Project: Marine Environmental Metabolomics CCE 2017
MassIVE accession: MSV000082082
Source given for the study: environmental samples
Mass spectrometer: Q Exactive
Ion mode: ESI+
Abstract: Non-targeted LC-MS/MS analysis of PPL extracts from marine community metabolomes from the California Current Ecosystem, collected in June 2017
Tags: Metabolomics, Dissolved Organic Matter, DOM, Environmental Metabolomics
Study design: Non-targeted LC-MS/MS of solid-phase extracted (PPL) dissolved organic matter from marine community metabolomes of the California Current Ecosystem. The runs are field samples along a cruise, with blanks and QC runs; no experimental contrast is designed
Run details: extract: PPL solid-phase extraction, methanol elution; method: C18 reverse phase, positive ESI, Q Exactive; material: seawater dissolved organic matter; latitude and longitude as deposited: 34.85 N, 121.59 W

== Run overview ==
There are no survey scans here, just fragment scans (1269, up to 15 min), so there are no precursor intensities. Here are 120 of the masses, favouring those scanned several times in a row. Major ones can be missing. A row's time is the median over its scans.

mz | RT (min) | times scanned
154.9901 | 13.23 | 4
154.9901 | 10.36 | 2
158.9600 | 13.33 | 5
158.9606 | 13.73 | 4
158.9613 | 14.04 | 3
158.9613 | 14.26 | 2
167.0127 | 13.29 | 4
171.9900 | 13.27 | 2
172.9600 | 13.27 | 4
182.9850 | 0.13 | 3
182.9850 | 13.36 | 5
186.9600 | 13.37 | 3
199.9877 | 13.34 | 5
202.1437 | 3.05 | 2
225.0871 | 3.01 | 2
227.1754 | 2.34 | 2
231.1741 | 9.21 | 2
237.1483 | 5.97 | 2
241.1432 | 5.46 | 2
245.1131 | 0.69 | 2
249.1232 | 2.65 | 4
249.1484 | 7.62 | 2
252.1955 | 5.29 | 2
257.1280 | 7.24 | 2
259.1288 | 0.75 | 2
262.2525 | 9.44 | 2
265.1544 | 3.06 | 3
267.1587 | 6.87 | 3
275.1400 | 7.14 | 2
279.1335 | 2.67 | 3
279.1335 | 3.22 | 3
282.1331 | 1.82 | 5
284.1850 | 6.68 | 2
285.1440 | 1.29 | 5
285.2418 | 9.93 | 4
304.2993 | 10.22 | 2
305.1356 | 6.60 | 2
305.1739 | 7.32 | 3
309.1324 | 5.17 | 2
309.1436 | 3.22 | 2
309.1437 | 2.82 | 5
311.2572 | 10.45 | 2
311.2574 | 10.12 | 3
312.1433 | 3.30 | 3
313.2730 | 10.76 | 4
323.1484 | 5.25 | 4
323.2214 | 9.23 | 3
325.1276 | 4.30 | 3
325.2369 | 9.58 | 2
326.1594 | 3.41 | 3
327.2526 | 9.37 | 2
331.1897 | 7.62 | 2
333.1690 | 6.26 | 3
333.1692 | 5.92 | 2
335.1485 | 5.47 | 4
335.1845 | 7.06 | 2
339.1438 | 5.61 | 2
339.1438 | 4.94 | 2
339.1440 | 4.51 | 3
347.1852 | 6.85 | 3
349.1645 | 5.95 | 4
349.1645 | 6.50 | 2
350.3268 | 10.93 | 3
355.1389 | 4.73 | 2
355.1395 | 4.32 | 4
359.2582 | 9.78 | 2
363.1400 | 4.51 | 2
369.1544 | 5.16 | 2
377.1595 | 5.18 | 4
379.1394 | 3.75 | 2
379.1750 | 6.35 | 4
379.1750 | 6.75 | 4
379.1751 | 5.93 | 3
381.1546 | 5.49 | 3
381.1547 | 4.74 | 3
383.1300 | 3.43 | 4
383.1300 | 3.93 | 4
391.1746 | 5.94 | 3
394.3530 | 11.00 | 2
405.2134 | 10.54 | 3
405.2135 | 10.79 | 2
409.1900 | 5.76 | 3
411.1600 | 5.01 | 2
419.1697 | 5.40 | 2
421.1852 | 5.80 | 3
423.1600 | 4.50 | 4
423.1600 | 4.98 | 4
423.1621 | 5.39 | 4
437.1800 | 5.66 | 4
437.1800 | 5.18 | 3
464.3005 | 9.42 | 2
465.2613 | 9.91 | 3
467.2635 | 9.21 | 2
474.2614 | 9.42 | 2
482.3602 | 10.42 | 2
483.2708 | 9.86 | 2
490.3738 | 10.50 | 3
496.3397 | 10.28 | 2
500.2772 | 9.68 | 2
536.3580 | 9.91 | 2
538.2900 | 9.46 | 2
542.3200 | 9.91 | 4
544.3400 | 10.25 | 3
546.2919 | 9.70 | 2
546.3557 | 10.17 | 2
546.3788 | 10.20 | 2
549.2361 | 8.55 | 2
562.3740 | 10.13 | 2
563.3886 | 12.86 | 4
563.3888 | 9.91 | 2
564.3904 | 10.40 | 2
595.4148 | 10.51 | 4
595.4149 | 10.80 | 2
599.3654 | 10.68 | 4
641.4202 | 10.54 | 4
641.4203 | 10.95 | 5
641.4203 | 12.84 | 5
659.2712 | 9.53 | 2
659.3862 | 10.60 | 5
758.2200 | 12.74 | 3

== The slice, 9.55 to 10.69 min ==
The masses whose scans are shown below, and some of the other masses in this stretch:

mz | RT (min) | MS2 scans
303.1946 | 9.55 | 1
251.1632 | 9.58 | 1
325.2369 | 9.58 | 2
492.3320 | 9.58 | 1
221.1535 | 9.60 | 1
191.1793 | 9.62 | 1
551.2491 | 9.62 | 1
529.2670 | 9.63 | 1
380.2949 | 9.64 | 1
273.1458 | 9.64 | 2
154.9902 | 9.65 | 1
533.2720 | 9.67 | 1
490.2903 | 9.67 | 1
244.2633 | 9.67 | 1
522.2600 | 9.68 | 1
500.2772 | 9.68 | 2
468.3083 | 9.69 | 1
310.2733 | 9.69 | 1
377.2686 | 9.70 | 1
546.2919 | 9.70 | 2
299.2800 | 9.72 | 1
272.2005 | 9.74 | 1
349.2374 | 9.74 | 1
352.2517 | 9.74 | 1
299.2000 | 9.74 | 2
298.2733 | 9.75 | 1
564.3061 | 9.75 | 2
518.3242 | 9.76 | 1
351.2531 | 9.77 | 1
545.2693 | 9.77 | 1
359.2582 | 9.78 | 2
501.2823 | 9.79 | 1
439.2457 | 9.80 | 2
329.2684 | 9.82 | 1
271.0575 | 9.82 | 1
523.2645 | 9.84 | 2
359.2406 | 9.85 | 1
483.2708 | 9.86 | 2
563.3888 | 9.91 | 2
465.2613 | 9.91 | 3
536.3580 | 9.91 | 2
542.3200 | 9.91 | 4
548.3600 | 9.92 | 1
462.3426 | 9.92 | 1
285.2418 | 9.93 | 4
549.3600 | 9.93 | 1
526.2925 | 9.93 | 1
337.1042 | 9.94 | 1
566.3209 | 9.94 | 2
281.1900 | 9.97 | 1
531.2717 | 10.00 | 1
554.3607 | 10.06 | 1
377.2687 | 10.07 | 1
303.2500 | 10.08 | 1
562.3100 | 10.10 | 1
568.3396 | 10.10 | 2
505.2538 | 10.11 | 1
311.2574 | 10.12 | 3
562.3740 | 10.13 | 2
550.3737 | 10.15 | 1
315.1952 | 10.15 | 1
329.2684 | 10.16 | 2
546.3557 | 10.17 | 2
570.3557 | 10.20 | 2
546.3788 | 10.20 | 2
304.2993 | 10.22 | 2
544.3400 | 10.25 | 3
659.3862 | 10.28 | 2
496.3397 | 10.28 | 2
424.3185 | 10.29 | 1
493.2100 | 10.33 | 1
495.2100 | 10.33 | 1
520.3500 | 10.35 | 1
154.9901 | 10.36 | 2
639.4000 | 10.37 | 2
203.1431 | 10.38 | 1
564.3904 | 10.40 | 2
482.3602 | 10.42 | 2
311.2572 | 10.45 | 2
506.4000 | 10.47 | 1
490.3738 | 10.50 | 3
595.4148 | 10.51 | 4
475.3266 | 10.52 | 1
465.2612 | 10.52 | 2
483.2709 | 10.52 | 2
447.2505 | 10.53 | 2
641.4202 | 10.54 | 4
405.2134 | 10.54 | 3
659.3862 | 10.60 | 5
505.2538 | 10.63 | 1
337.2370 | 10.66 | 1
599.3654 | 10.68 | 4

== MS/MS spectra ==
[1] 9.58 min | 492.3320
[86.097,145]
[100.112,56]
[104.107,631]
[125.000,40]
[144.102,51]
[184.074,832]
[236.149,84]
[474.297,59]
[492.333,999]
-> Fragments are those of a lyso-DGTS or lyso-DGTA betaine lipid. Mass fits LDGTS 18:5, C28H45NO6, as [M+H]+.
Assigned peaks: 492.333 C28H46NO6+ (precursor) | 236.149 C10H22NO5+ | 144.102 C7H14NO2+ | 100.112 C6H14N+

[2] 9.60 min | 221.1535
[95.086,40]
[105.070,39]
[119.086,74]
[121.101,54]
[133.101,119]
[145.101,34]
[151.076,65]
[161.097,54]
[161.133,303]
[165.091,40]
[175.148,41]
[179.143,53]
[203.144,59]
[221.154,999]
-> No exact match. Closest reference: Walleminone, C=C1CC(O)C(O)C(C)C(=O)CC2C1CC2(C)C ([M+H-H2O]+ 235.1693), shifted by -14.0157 (-CH2). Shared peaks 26, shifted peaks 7. That gives C14H21O2+. The scaffold is a hypothesis.
Assigned peaks: 221.154 C14H21O2+ (precursor) | 203.144 C14H19O+ (loss of H2O) | 175.148 C13H19+ (loss of CH2O2) | 165.091 C10H13O2+ (loss of C4H8) | 161.133 C12H17+ (loss of C2H4O2) | 161.097 C11H13O+ (loss of C3H8O) | 151.076 C9H11O2+ (loss of C5H10) | 121.101 C9H13+ | 119.086 C9H11+ | 105.070 C8H9+ | 95.086 C7H11+

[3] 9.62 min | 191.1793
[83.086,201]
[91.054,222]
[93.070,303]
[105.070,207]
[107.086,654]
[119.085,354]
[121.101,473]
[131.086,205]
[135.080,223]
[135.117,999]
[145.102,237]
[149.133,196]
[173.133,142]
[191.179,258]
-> Composition C14H23+; not identified further. Possibly formed in the source. Estimated probability 1.00.
Assigned peaks: 191.179 C14H23+ (precursor) | 149.133 C11H17+ (loss of C3H6) | 135.117 C10H15+ (loss of C4H8) | 121.101 C9H13+ (loss of C5H10) | 119.085 C9H11+ (loss of C5H12) | 107.086 C8H11+ (loss of C6H12) | 105.070 C8H9+ (loss of C6H14) | 93.070 C7H9+ (loss of C7H14) | 91.054 C7H7+ | 83.086 C6H11+

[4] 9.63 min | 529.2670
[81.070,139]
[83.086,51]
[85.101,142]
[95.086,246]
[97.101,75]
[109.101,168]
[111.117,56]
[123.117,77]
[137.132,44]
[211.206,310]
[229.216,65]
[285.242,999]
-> Probably SQMG 14:0, C23H44O11S, as [M+H]+. Estimated probability 0.83.
Assigned peaks: 285.242 C17H33O3+ | 229.216 C14H29O2+ | 211.206 C14H27O+ | 137.132 C10H17+ | 123.117 C9H15+ | 111.117 C8H15+ | 109.101 C8H13+ | 97.101 C7H13+ | 95.086 C7H11+ | 85.101 C6H13+ | 83.086 C6H11+ | 81.070 C6H9+

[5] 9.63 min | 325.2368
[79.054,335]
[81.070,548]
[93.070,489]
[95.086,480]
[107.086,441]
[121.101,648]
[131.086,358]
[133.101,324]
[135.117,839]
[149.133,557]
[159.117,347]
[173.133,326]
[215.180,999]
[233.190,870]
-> Composition C19H33O4+; not identified further. Estimated probability 1.00.
Assigned peaks: 233.190 C16H25O+ (loss of C3H8O3) | 215.180 C16H23+ | 173.133 C13H17+ | 159.117 C12H15+ | 149.133 C11H17+ | 135.117 C10H15+ | 131.086 C10H11+ | 121.101 C9H13+ | 107.086 C8H11+ | 95.086 C7H11+ | 93.070 C7H9+ | 81.070 C6H9+ | 79.054 C6H7+

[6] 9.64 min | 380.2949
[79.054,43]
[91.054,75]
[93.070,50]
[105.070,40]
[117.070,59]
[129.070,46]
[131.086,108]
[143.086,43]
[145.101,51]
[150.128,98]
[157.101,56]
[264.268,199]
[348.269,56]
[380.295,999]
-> Ion formula probably C26H38NO+. Estimated probability 0.78.
Assigned peaks: 380.295 C26H38NO+ (precursor) | 348.269 C25H34N+ (loss of CH4O) | 264.268 C18H34N+ | 157.101 C12H13+ | 150.128 C10H16N+ | 143.086 C11H11+ | 131.086 C10H11+ | 129.070 C10H9+ | 117.070 C9H9+ | 105.070 C8H9+ | 93.070 C7H9+ | 91.054 C7H7+ | 79.054 C6H7+

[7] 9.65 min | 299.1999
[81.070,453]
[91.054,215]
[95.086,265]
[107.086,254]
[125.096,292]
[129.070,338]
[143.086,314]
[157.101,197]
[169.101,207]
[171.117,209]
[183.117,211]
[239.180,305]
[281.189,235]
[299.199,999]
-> Composition C20H27O2+; not identified further. Estimated probability 1.00.
Assigned peaks: 299.199 C20H27O2+ (precursor) | 239.180 C18H23+ (loss of C2H4O2) | 183.117 C14H15+ | 171.117 C13H15+ | 169.101 C13H13+ | 157.101 C12H13+ | 143.086 C11H11+ | 129.070 C10H9+ | 125.096 C8H13O+ | 107.086 C8H11+ | 95.086 C7H11+ | 91.054 C7H7+ | 81.070 C6H9+

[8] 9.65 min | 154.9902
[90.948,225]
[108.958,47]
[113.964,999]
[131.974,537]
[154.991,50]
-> Likely iron adduct ion: FeC4H7N2O+. Estimated probability 0.92.

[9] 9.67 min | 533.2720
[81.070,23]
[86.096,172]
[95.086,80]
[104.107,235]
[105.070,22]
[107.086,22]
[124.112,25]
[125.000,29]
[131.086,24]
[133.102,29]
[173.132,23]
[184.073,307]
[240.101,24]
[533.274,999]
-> Low-mass fragments fit 173.132 C13H17+, 131.086 C10H11+, 124.112 C8H14N+, 107.086 C8H11+, 105.070 C8H9+, 104.107 C5H14NO+, 95.086 C7H11+, 86.096 C5H12N+, 81.070 C6H9+. Possible markers: 104.107 (choline). Formula: undetermined. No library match.

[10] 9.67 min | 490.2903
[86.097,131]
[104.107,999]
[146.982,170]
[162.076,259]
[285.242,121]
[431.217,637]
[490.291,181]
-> LPC 14:0, C22H46NO7P, [M+Na]+ (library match).
Assigned peaks: 490.291 C22H46NNaO7P+ (precursor) | 431.217 C19H37NaO7P+ (loss of C3H9N) | 285.242 C17H33O3+ | 146.982 C2H5NaO4P+ | 104.107 C5H14NO+ | 86.097 C5H12N+

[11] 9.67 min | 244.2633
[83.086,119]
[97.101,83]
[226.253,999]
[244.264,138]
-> Tentatively the lipid SPB 15:0;O (C15H33NO, [M+H]+). Estimated probability 0.59.
Assigned peaks: 244.264 C15H34NO+ (precursor) | 226.253 C15H32N+ (loss of H2O) | 97.101 C7H13+ | 83.086 C6H11+

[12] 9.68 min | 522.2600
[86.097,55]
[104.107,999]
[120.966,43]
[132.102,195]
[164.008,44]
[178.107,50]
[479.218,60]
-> Tentatively the lipid LPE 20:5 (C25H42NO7P, [M+Na]+). Estimated probability 0.53.
Assigned peaks: 479.218 C23H37NaO7P+ (loss of C2H5N) | 178.107 C7H16NO4+ | 164.008 C2H8NNaO4P+ | 132.102 C6H14NO2+ | 104.107 C5H14NO+ | 86.097 C5H12N+

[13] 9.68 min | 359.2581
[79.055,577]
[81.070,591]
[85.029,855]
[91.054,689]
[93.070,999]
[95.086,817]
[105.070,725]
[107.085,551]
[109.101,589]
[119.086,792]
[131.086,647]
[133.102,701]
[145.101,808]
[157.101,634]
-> Composition C23H35O3+; not identified further. Estimated probability 0.99.
Assigned peaks: 157.101 C12H13+ | 131.086 C10H11+ | 119.086 C9H11+ | 109.101 C8H13+ | 107.085 C8H11+ | 105.070 C8H9+ | 95.086 C7H11+ | 93.070 C7H9+ | 91.054 C7H7+ | 85.029 C4H5O2+ | 81.070 C6H9+ | 79.055 C6H7+

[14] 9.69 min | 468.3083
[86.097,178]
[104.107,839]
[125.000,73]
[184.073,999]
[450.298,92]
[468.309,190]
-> Elutes with scan 10, and the two masses fit one molecule, C22H46NO7P, as [M+Na]+ there and [M+H]+ here. Level 3: LPC 14:0 | C22H46NO7P | [M+H]+.
Assigned peaks: 468.309 C22H47NO7P+ (precursor) | 450.298 C22H45NO6P+ (loss of H2O) | 184.073 C5H15NO4P+ | 125.000 C2H6O4P+ | 104.107 C5H14NO+ | 86.097 C5H12N+

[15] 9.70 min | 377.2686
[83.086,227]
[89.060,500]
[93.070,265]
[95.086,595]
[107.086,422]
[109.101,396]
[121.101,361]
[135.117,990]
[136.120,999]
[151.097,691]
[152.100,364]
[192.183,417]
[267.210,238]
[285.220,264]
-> Likely formula C23H36O4 ([M+H]+, ion C23H37O4+). Estimated probability 0.79.
Assigned peaks: 285.220 C20H29O+ (loss of C3H8O3) | 267.210 C20H27+ | 151.097 C6H15O4+ | 135.117 C10H15+ | 121.101 C9H13+ | 109.101 C8H13+ | 107.086 C8H11+ | 95.086 C7H11+ | 93.070 C7H9+ | 83.086 C6H11+

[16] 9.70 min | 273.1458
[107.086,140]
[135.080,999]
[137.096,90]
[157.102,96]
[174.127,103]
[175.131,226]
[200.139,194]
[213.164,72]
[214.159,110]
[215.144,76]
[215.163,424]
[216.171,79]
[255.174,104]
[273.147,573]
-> Composition C15H22NaO3+; not identified further. A better scan would help confirm this.

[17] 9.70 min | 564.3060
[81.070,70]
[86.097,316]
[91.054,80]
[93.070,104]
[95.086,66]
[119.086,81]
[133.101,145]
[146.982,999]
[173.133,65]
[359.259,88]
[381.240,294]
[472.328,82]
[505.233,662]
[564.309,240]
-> Probably LPC 20:5, C28H48NO7P, as [M+Na]+. Estimated probability 0.79.
Assigned peaks: 564.309 C28H48NNaO7P+ (precursor) | 505.233 C25H39NaO7P+ (loss of C3H9N) | 359.259 C23H35O3+ | 173.133 C13H17+ | 146.982 C2H5NaO4P+ | 119.086 C9H11+ | 95.086 C7H11+ | 93.070 C7H9+ | 91.054 C7H7+ | 86.097 C5H12N+ | 81.070 C6H9+

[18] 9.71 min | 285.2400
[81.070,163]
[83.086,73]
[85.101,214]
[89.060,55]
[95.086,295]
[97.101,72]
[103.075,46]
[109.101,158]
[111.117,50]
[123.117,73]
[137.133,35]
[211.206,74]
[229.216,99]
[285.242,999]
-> Low-mass fragments fit 85.101 C6H13+, 83.086 C6H11+, 81.070 C6H9+. Formula: undetermined. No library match.

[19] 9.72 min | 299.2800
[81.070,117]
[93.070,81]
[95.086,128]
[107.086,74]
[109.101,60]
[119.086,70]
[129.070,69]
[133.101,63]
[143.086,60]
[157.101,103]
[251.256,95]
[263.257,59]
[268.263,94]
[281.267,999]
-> Low-mass fragments fit 95.086 C7H11+, 93.070 C7H9+, 81.070 C6H9+. Formula: undetermined. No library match.

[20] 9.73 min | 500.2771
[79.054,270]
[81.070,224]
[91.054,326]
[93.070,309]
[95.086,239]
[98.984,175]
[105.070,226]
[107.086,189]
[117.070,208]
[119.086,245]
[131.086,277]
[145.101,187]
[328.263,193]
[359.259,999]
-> Elutes with scan 12, and the two masses fit one molecule, C25H42NO7P, as [M+Na]+ there and [M+H]+ here. Fragments are those of a lysophosphatidylethanolamine. Mass fits LPE 20:5, C25H42NO7P, as [M+H]+.
Assigned peaks: 359.259 C23H35O3+ | 328.263 C22H34NO+ | 131.086 C10H11+ | 119.086 C9H11+ | 117.070 C9H9+ | 107.086 C8H11+ | 105.070 C8H9+ | 98.984 H4O4P+ | 95.086 C7H11+ | 93.070 C7H9+ | 91.054 C7H7+ | 81.070 C6H9+ | 79.054 C6H7+

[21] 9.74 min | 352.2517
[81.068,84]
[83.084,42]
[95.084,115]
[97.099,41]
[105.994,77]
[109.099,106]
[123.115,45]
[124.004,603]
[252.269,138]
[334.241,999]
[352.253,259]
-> Likely formula C17H37NO4S ([M+H]+, ion C17H38NO4S+). A better scan would help confirm this. Estimated probability 0.91.
Assigned peaks: 352.253 C17H38NO4S+ (precursor) | 334.241 C17H36NO3S+ (loss of H2O) | 252.269 C17H34N+

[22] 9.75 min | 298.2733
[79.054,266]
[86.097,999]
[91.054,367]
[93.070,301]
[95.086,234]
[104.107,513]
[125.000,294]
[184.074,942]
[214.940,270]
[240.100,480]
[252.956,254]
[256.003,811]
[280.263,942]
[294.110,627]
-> Precursor loses H2O to 280.263. Low-mass fragments fit 104.107 C5H14NO+, 95.086 C7H11+, 93.070 C7H9+, 91.054 C7H7+, 86.097 C5H12N+, 79.054 C6H7+. Possible markers: 104.107 (choline), 91.054 (benzyl or tropylium). Formula: undetermined. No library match.

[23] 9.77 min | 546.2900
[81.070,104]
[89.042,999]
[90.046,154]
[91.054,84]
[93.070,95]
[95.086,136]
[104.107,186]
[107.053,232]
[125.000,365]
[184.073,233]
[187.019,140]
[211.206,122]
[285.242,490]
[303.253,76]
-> Comes out with scan 4, and together they fit one molecule, C23H44O11S, as [M+H]+ there and [M+NH4]+ here. Going by this scan only: Low-mass fragments fit 104.107 C5H14NO+, 95.086 C7H11+, 93.070 C7H9+, 91.054 C7H7+, 81.070 C6H9+. Possible markers: 104.107 (choline). Formula: undetermined. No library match.

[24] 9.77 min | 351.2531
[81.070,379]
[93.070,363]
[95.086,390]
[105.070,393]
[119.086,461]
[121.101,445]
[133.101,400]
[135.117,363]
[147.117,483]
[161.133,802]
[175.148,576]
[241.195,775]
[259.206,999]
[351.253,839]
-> Probably MG 18:4, C21H34O4, as [M+H]+. Estimated probability 0.72.
Assigned peaks: 351.253 C21H35O4+ (precursor) | 259.206 C18H27O+ (loss of C3H8O3) | 241.195 C18H25+ | 175.148 C13H19+ | 161.133 C12H17+ | 147.117 C11H15+ | 135.117 C10H15+ | 121.101 C9H13+ | 119.086 C9H11+ | 105.070 C8H9+ | 95.086 C7H11+ | 93.070 C7H9+ | 81.070 C6H9+

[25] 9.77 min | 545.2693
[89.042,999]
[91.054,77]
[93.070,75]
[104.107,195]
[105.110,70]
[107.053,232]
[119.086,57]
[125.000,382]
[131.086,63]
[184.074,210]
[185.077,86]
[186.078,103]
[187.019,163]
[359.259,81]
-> Ion formula probably C23H46O12P+. The call may need more than this one scan. Some main peaks are unassigned, so the spectrum may be mixed.

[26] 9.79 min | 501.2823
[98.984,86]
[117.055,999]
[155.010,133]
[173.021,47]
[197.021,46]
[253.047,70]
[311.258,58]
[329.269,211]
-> Tentatively the lipid LPG 16:0;O (C22H45O10P, [M+H]+). Estimated probability 0.63.
Assigned peaks: 329.269 C19H37O4+ | 311.258 C19H35O3+ | 253.047 C8H14O7P+ | 197.021 C5H10O6P+ | 173.021 C3H10O6P+ | 155.010 C3H8O5P+ | 117.055 C5H9O3+ | 98.984 H4O4P+

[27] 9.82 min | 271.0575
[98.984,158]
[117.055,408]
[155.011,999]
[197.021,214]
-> Tentative formulas, best first: C8H16O8P+ 0.79; C13H12NaO5+ 0.11. If C8H16O8P+: assigned ions: 197.021 C5H10O6P+, 155.011 C3H8O5P+, 117.055 C5H9O3+, 98.984 H4O4P+. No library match.

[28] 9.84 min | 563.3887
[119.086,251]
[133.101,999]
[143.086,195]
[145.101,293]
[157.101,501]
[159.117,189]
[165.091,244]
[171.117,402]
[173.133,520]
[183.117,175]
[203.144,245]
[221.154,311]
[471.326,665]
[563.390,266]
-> Likely formula C40H50O2 ([M+H]+, ion C40H51O2+). Estimated probability 0.80.
Assigned peaks: 563.390 C40H51O2+ (precursor) | 471.326 C33H43O2+ (loss of C7H8) | 221.154 C14H21O2+ | 203.144 C14H19O+ | 183.117 C14H15+ | 173.133 C13H17+ | 171.117 C13H15+ | 165.091 C10H13O2+ | 159.117 C12H15+ | 157.101 C12H13+ | 143.086 C11H11+ | 119.086 C9H11+

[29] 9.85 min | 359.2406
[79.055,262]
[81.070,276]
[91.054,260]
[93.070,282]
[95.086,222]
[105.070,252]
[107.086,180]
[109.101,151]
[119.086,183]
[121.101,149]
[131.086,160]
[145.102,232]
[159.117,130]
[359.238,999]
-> Low-mass fragments fit 159.117 C12H15+, 131.086 C10H11+, 121.101 C9H13+, 119.086 C9H11+, 109.101 C8H13+, 107.086 C8H11+, 105.070 C8H9+, 95.086 C7H11+, 93.070 C7H9+, 91.054 C7H7+, 81.070 C6H9+, 79.055 C6H7+. Possible markers: 91.054 (benzyl or tropylium). Tentative formulas, best first: C17H36NaO6+ 0.09. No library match.

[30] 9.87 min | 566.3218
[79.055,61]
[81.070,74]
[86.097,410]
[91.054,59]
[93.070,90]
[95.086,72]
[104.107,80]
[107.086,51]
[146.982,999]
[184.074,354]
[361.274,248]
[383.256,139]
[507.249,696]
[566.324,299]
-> Likely formula C28H50NO7P ([M+Na]+, ion C28H50NNaO7P+). Estimated probability 0.95.
Assigned peaks: 566.324 C28H50NNaO7P+ (precursor) | 507.249 C25H41NaO7P+ (loss of C3H9N) | 361.274 C23H37O3+ | 146.982 C2H5NaO4P+ | 107.086 C8H11+ | 104.107 C5H14NO+ | 95.086 C7H11+ | 93.070 C7H9+ | 91.054 C7H7+ | 86.097 C5H12N+ | 81.070 C6H9+ | 79.055 C6H7+

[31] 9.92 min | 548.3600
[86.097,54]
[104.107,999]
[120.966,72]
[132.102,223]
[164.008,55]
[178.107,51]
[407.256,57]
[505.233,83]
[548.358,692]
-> Low-mass fragments fit 132.102 C6H14NO2+, 104.107 C5H14NO+, 86.097 C5H12N+. Possible markers: 104.107 (choline). Formula: undetermined. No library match.

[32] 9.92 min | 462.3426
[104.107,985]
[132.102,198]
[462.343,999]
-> Tentatively LDGCC 14:0, CCCCCCCCCCCCCC(=O)OCC(O)COC(OCC[N+](C)(C)C)C(=O)[O-] or a related isomer (C24H47NO7, [M+H]+). Estimated probability 0.63.
Assigned peaks: 462.343 C24H48NO7+ (precursor) | 132.102 C6H14NO2+ | 104.107 C5H14NO+

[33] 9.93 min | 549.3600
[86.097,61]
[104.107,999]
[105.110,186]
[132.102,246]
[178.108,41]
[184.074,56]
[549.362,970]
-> Low-mass fragments fit 132.102 C6H14NO2+, 104.107 C5H14NO+, 86.097 C5H12N+. Possible markers: 104.107 (choline). Formula: undetermined. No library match.

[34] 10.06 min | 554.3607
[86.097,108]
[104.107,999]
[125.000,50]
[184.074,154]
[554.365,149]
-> Ion formula probably C30H53NO6P+. Estimated probability 0.79. Class: Glycerophospholipids.
Assigned peaks: 554.365 C30H53NO6P+ (precursor) | 184.074 C5H15NO4P+ | 125.000 C2H6O4P+ | 104.107 C5H14NO+ | 86.097 C5H12N+

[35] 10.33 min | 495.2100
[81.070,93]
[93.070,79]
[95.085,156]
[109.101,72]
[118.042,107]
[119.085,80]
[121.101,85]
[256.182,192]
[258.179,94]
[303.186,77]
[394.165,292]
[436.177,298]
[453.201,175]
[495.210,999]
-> Precursor loses C2H2O to 453.201. Low-mass fragments fit 121.101 C9H13+, 119.085 C9H11+, 109.101 C8H13+, 95.085 C7H11+, 93.070 C7H9+, 81.070 C6H9+. Formula: undetermined. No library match.

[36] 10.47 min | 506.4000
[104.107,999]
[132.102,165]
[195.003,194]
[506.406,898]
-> Low-mass fragments fit 132.102 C6H14NO2+, 104.107 C5H14NO+. Possible markers: 104.107 (choline). Tentative formulas, best first: C34H52NO2+ 0.32. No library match.

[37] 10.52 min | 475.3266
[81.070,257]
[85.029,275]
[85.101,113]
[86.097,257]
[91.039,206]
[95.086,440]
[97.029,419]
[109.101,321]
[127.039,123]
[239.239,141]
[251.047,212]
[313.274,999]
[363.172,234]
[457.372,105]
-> Precursor loses C6H10O5 to 313.274. Low-mass fragments fit 127.039 C6H7O3+, 109.101 C8H13+, 97.029 C5H5O2+, 95.086 C7H11+, 91.039 C3H7O3+, 86.097 C5H12N+, 85.101 C6H13+, 85.029 C4H5O2+, 81.070 C6H9+. Possible markers: 86.097 (leucine or isoleucine immonium). Formula: undetermined. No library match.

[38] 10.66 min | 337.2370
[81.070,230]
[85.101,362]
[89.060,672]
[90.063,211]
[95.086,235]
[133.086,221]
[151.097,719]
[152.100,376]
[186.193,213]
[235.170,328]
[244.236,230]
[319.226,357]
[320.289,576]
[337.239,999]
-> Likely formula C20H32O4 ([M+H]+, ion C20H33O4+). Estimated probability 0.88.
Assigned peaks: 337.239 C20H33O4+ (precursor) | 319.226 C20H31O3+ (loss of H2O) | 235.170 C15H23O2+ | 151.097 C6H15O4+ | 95.086 C7H11+ | 85.101 C6H13+ | 81.070 C6H9+
Chance of each structure for C20H32O4 [M+H]+: 0.10 C=C1C(OC(=O)CC(C)C)CCC2(C)CCC(C(C)C(=O)O)CC12 | 0.90 something else

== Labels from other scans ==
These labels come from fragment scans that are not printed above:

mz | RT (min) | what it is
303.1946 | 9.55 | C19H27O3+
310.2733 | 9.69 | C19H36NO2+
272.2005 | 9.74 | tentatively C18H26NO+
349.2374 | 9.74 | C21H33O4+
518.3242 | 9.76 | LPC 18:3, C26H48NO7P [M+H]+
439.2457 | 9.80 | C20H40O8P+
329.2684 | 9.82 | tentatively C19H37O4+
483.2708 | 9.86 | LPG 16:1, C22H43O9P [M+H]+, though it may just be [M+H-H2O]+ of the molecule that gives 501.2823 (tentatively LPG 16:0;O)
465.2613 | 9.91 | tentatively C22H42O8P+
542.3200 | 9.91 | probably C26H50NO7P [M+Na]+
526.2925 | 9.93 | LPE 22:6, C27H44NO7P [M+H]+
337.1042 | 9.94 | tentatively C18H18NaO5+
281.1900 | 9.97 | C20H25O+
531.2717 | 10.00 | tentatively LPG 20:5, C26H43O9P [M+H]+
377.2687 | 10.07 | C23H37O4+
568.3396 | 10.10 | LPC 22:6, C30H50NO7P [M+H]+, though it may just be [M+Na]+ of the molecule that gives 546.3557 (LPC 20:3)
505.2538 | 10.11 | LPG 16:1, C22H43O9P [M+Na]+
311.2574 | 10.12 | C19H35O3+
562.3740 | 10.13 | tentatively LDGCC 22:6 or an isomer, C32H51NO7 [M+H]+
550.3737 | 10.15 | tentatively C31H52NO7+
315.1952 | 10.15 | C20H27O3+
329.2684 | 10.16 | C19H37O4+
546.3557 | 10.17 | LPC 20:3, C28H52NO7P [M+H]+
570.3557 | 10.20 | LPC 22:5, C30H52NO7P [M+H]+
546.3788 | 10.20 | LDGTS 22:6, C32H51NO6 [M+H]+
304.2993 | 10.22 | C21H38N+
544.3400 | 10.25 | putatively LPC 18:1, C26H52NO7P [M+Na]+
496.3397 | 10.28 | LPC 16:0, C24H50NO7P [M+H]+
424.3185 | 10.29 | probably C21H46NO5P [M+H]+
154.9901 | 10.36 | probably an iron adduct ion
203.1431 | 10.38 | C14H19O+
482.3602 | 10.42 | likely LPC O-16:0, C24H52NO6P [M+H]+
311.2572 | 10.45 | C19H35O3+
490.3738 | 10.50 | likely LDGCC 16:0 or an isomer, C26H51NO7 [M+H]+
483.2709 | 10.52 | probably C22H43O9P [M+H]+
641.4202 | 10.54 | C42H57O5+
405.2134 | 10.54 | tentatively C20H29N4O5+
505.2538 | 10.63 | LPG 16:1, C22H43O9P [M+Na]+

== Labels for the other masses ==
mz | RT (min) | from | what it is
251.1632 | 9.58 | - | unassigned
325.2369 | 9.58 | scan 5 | C19H33O4+
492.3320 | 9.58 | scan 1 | LDGTS 18:5, C28H45NO6 [M+H]+
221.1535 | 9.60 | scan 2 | C14H21O2+
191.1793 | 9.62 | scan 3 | C14H23+
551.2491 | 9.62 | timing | probably [M+Na]+ of the molecule that gives 529.2670 (likely SQMG 14:0)
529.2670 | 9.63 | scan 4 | likely SQMG 14:0, C23H44O11S [M+H]+
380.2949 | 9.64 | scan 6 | tentatively C26H38NO+
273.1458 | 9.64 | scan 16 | probably C15H22NaO3+
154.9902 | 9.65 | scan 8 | probably an iron adduct ion
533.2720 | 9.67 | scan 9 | unassigned
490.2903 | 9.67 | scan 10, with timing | probably [M+Na]+ of the molecule that gives 468.3083 (LPC 14:0)
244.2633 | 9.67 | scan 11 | tentatively SPB 15:0;O, C15H33NO [M+H]+
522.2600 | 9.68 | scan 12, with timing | probably [M+Na]+ of the molecule that gives 500.2772 (LPE 20:5)
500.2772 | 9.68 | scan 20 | LPE 20:5, C25H42NO7P [M+H]+
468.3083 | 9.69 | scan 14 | LPC 14:0, C22H46NO7P [M+H]+
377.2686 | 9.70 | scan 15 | probably C23H36O4 [M+H]+
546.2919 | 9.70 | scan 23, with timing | probably [M+NH4]+ of the molecule that gives 529.2670 (likely SQMG 14:0)
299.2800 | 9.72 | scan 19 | unassigned
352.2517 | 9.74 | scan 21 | probably C17H37NO4S [M+H]+
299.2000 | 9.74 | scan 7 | C20H27O2+
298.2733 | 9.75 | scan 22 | unassigned
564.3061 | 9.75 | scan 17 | likely LPC 20:5, C28H48NO7P [M+Na]+
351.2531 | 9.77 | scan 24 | likely MG 18:4, C21H34O4 [M+H]+
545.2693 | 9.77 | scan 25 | tentatively C23H46O12P+ (the spectrum may be mixed)
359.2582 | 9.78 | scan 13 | C23H35O3+
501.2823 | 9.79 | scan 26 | tentatively LPG 16:0;O, C22H45O10P [M+H]+
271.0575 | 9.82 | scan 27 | unassigned
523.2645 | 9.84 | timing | probably [M+Na]+ of the molecule that gives 501.2823 (tentatively LPG 16:0;O)
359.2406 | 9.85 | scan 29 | unassigned
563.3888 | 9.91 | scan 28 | probably C40H50O2 [M+H]+
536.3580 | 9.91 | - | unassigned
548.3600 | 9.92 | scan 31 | unassigned
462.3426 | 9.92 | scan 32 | tentatively LDGCC 14:0 or an isomer, C24H47NO7 [M+H]+
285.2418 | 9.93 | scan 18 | unassigned
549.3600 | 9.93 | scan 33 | unassigned
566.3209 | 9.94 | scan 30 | probably C28H50NO7P [M+Na]+
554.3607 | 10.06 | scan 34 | tentatively C30H53NO6P+
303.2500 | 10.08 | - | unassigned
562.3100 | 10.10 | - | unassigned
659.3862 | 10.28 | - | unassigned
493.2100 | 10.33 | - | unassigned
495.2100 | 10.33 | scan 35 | unassigned
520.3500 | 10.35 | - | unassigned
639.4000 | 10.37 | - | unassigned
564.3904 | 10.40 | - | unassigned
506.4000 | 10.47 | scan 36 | unassigned
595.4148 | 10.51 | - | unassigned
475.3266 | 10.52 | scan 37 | unassigned
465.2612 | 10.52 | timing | probably [M+H-H2O]+ of the molecule that gives 483.2709 (C22H43O9P)
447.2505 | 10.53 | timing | probably [M+H-2H2O]+ of the molecule that gives 483.2709 (C22H43O9P)
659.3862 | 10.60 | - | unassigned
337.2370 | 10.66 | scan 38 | probably C20H32O4 [M+H]+
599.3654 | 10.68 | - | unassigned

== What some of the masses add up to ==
- At 9.63 min, 3 masses probably come from one molecule, likely SQMG 14:0 (C23H44O11S): 529.2670 [M+H]+, 551.2491 [M+Na]+ and 546.2919 [M+NH4]+.
- At 9.68 min, 2 masses probably come from one molecule, LPE 20:5 (C25H42NO7P): 500.2772 [M+H]+ and 522.2600 [M+Na]+.
- At 9.69 min, 2 masses probably come from one molecule, LPC 14:0 (C22H46NO7P): 468.3083 [M+H]+ and 490.2903 [M+Na]+.
- At 9.79 min, 2 masses probably come from one molecule, tentatively LPG 16:0;O (C22H45O10P): 501.2823 [M+H]+ and 523.2645 [M+Na]+.
- At 10.52 min, 3 masses probably come from one molecule, C22H43O9P: 483.2709 [M+H]+, 465.2612 [M+H-H2O]+ and 447.2505 [M+H-2H2O]+.